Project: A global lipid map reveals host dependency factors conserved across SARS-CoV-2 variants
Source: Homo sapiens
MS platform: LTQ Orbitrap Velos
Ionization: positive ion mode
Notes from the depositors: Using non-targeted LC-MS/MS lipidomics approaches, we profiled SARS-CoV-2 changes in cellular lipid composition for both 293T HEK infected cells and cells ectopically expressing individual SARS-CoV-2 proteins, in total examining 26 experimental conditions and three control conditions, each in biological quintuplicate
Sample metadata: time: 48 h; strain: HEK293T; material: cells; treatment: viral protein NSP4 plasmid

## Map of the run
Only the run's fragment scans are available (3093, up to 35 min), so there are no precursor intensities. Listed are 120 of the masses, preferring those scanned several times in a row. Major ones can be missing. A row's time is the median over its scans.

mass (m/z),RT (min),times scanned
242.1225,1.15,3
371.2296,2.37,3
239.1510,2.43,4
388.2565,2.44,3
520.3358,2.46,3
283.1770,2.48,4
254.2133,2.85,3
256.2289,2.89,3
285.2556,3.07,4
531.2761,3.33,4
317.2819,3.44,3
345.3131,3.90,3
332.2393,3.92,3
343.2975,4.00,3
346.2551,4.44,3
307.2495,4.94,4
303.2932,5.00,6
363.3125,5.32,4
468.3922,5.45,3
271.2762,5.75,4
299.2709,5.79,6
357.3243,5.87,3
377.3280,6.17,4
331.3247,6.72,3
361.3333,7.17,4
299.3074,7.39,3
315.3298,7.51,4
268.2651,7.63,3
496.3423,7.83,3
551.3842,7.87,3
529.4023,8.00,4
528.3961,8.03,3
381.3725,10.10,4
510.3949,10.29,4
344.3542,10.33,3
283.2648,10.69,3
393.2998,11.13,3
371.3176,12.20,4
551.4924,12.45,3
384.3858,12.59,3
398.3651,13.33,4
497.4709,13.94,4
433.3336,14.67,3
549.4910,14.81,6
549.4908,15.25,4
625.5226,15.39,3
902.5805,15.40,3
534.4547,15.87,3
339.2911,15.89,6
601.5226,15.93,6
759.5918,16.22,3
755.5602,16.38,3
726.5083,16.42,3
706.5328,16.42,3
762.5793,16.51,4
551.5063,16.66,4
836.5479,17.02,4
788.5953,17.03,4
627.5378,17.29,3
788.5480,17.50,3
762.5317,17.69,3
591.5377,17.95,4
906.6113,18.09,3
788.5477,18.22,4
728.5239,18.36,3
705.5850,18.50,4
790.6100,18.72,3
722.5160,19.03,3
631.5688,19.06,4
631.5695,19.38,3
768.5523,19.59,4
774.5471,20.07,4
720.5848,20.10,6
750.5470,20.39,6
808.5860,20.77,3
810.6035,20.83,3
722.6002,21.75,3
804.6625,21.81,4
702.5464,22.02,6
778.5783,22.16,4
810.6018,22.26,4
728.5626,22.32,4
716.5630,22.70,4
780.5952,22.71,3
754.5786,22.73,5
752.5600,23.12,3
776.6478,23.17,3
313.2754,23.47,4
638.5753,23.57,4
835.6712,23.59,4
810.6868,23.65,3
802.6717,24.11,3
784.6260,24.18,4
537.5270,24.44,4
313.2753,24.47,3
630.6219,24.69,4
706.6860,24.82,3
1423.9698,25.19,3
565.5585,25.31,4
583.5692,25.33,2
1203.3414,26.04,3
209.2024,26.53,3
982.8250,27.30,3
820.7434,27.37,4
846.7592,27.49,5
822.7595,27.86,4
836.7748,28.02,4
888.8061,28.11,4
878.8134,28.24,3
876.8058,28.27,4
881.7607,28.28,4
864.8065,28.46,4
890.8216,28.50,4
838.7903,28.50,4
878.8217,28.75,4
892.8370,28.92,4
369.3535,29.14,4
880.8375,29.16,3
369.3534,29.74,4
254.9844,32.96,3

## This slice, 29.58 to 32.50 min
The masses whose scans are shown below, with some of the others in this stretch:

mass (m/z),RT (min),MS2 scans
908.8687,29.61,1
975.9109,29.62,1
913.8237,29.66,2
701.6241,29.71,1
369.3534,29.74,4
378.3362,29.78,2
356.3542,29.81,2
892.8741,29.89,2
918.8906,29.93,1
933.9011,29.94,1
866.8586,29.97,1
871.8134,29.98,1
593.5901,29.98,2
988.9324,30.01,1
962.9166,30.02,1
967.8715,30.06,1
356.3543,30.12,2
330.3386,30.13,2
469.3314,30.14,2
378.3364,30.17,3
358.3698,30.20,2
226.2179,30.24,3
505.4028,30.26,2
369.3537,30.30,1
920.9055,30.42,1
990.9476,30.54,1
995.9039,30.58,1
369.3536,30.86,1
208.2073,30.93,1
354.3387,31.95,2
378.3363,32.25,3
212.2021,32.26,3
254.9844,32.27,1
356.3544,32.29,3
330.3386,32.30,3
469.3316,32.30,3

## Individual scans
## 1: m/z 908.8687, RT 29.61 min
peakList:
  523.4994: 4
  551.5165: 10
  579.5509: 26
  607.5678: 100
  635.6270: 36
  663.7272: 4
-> Composition C57H114NO6+; not identified further. (p = 1.00). Likely class: Glycerolipids.
Annotated peaks: 607.5678: C39H75O4+

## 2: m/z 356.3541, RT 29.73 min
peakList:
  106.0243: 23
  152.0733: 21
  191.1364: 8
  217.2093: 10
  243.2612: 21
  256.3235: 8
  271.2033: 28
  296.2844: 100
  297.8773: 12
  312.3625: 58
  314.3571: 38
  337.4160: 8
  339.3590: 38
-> Composition C22H46NO2+; not identified further. Much of the strong signal is not assigned to this ion.

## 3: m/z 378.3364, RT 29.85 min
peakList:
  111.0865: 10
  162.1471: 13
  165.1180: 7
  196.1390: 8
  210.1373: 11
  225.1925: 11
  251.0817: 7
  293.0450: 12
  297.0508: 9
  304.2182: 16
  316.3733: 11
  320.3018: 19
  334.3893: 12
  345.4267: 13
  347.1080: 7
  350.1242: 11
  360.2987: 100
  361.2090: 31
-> Tentative composition C22H45NNaO2+. This ion alone may not settle the call. Much of the strong signal is not assigned to this ion.

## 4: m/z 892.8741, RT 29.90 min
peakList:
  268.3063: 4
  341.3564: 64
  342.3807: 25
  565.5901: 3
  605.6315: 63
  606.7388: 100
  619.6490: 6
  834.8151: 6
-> Tentative composition C57H114NO5+.

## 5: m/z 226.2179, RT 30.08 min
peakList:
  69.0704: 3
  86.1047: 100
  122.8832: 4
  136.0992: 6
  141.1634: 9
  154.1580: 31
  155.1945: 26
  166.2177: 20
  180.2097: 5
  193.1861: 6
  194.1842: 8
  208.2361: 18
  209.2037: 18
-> Tentative composition C14H28NO+. A better scan would help confirm this. Much of the strong signal is not assigned to this ion.

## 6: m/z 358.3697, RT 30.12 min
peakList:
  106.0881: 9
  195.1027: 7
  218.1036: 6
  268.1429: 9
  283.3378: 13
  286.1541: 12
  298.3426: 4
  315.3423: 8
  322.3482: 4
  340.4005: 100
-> Composition C22H48NO2+; not identified further.

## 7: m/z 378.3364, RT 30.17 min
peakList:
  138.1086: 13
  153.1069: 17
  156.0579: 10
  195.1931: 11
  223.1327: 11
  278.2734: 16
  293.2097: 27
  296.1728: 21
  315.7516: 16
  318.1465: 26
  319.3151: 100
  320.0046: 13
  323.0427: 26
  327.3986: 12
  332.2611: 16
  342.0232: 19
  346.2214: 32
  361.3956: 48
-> Composition C22H45NNaO2+; not identified further. This ion alone may not settle the call. Much of the strong signal is not assigned to this ion.

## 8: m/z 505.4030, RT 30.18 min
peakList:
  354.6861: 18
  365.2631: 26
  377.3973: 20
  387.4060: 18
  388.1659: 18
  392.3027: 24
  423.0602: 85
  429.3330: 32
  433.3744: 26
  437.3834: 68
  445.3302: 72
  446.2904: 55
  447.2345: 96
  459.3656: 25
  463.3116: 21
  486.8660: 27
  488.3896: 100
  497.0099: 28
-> Tentative composition C30H53N2O4+. A better scan would help confirm this. Much of the strong signal is not assigned to this ion.

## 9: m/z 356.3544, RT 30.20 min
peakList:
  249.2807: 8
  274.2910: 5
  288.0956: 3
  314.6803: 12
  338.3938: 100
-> Composition C22H46NO2+; not identified further. A better scan would help confirm this. Much of the strong signal is not assigned to this ion.

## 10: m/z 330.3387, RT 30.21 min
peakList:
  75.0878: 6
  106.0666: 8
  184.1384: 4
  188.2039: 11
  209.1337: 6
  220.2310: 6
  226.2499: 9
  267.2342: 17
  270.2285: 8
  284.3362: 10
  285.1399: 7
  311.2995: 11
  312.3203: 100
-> Tentative composition C20H44NO2+. A better scan would help confirm this. Much of the strong signal is not assigned to this ion.

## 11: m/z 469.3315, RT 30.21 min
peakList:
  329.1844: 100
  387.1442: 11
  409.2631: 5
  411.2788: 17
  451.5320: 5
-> Tentative composition C28H46NaO4+. A better scan would help confirm this. Much of the strong signal is not assigned to this ion.

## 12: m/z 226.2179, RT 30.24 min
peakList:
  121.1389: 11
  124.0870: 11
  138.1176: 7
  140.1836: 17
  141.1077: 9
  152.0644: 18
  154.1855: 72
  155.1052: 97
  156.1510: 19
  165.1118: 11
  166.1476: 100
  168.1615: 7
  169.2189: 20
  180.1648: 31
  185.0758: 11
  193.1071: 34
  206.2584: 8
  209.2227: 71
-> Tentative composition C14H28NO+. A better scan would help confirm this. Much of the strong signal is not assigned to this ion.

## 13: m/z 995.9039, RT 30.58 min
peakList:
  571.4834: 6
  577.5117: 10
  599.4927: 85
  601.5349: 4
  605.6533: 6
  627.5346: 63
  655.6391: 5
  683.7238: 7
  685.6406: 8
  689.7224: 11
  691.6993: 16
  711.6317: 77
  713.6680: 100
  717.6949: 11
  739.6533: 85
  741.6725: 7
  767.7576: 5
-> Tentative composition C63H120NaO6+.
Annotated peaks: 717.6949: C49H90NaO+; 713.6680: C44H89O6+; 711.6317: C45H84NaO4+; 691.6993: C46H91O3+; 689.7224: C47H93O2+; 685.6406: C42H85O6+; 655.6391: C43H84NaO2+; 627.5346: C39H72NaO4+

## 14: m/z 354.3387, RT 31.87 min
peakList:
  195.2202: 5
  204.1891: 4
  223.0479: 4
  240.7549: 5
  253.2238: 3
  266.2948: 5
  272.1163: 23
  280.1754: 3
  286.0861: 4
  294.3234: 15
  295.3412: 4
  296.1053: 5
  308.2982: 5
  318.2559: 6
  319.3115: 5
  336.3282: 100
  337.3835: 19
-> Composition C22H44NO2+; not identified further. (p = 0.92).
Annotated peaks: 336.3282: C22H42NO+ (H2O lost)

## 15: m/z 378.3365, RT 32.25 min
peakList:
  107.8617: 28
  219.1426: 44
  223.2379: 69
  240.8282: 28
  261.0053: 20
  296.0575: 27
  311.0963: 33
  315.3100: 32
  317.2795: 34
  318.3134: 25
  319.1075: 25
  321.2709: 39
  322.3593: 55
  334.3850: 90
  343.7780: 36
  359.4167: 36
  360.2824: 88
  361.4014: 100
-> Composition C22H45NNaO2+; not identified further. This ion alone may not settle the call. Much of the strong signal is not assigned to this ion.

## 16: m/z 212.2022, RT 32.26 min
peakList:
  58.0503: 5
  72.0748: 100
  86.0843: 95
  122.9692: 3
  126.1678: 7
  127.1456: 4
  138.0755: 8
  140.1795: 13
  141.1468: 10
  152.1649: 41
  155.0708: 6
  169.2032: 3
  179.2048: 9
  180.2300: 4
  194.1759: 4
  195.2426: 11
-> Tentative composition C13H26NO+. A better scan would help confirm this. Much of the strong signal is not assigned to this ion.

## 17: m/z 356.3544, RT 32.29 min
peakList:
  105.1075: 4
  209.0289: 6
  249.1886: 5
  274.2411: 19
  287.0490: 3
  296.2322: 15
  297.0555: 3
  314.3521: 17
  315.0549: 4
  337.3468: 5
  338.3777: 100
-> Tentative composition C22H46NO2+. Much of the strong signal is not assigned to this ion.

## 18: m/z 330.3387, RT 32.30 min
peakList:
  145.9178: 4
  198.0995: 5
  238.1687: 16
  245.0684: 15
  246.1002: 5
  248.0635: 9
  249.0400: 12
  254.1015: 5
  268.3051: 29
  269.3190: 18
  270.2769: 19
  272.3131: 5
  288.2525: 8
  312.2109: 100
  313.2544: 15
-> Tentative composition C20H44NO2+. Much of the strong signal is not assigned to this ion.

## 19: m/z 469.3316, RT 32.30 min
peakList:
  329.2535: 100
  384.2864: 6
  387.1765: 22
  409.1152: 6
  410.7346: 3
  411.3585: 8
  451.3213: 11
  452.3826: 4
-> Tentative composition C28H46NaO4+. A better scan would help confirm this. Much of the strong signal is not assigned to this ion.

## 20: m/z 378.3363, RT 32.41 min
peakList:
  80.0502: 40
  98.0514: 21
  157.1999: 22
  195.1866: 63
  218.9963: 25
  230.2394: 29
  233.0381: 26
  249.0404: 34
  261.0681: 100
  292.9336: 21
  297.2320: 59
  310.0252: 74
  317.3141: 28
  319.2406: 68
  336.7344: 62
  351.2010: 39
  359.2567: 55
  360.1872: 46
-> Tentative composition C22H45NNaO2+. This ion alone may not settle the call. Much of the strong signal is not assigned to this ion.

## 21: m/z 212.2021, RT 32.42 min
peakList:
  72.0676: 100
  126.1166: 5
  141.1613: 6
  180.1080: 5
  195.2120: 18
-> Tentative composition C13H26NO+. A better scan would help confirm this. Much of the strong signal is not assigned to this ion.

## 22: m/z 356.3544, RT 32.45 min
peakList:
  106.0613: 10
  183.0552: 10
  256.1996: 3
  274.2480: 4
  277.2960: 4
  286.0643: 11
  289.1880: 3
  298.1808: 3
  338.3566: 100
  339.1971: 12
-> Composition C22H46NO2+; not identified further. Much of the strong signal is not assigned to this ion.

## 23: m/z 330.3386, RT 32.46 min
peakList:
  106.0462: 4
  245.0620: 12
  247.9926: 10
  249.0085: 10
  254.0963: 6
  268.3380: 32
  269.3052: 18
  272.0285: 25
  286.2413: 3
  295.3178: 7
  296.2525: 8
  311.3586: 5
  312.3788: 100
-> Tentative composition C20H44NO2+. Much of the strong signal is not assigned to this ion.

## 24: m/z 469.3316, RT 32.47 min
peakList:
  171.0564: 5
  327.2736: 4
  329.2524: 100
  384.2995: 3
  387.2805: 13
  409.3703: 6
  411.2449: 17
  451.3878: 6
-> Tentative composition C28H46NaO4+. A better scan would help confirm this. Much of the strong signal is not assigned to this ion.

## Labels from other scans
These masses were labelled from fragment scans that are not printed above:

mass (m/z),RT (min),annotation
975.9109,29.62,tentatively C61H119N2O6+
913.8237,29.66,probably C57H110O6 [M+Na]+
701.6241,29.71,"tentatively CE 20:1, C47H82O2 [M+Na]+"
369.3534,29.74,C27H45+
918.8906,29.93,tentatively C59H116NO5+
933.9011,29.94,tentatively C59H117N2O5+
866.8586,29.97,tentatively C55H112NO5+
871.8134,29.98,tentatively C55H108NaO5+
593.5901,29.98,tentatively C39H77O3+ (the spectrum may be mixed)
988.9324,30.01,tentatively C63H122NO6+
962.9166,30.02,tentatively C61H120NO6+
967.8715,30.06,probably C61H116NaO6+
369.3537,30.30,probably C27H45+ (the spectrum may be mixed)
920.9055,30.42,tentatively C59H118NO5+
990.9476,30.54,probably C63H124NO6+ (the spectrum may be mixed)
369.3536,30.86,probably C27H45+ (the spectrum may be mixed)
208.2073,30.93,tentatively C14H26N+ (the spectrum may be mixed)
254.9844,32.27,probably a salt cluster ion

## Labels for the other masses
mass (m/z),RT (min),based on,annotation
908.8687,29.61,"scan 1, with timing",probably [M+NH4]+ of the molecule that gives 913.8237 (C57H110O6)
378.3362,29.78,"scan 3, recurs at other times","tentatively C22H45NNaO2+ (the spectrum may be mixed) (perhaps background, or a peak's tail)"
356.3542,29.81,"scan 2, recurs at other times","probably C22H46NO2+ (the spectrum may be mixed) (perhaps background, or a peak's tail)"
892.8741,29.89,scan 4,tentatively C57H114NO5+
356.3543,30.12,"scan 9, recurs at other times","probably C22H46NO2+ (the spectrum may be mixed) (perhaps background, or a peak's tail)"
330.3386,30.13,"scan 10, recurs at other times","tentatively C20H44NO2+ (the spectrum may be mixed) (perhaps background, or a peak's tail)"
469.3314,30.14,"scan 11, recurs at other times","tentatively C28H46NaO4+ (the spectrum may be mixed) (perhaps background, or a peak's tail)"
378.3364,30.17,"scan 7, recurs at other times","probably C22H45NNaO2+ (the spectrum may be mixed) (perhaps background, or a peak's tail)"
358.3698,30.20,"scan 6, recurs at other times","probably C22H48NO2+ (perhaps background, or a peak's tail)"
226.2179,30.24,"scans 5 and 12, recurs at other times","tentatively C14H28NO+ (the spectrum may be mixed) (perhaps background, or a peak's tail)"
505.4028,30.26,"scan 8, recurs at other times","tentatively C30H53N2O4+ (the spectrum may be mixed) (perhaps background, or a peak's tail)"
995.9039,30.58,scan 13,tentatively C63H120NaO6+
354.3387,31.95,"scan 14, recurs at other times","C22H44NO2+ (perhaps background, or a peak's tail)"
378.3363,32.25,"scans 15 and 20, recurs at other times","probably C22H45NNaO2+ (the spectrum may be mixed) (perhaps background, or a peak's tail)"
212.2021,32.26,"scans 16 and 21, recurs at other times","tentatively C13H26NO+ (the spectrum may be mixed) (perhaps background, or a peak's tail)"
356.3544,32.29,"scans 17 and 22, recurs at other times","tentatively C22H46NO2+ (the spectrum may be mixed) (perhaps background, or a peak's tail)"
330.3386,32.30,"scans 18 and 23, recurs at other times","tentatively C20H44NO2+ (the spectrum may be mixed) (perhaps background, or a peak's tail)"
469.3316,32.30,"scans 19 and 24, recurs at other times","tentatively C28H46NaO4+ (the spectrum may be mixed) (perhaps background, or a peak's tail)"

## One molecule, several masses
- At 29.66 min, 2 masses probably come from one molecule, C57H110O6: 913.8237 [M+Na]+ and 908.8687 [M+NH4]+.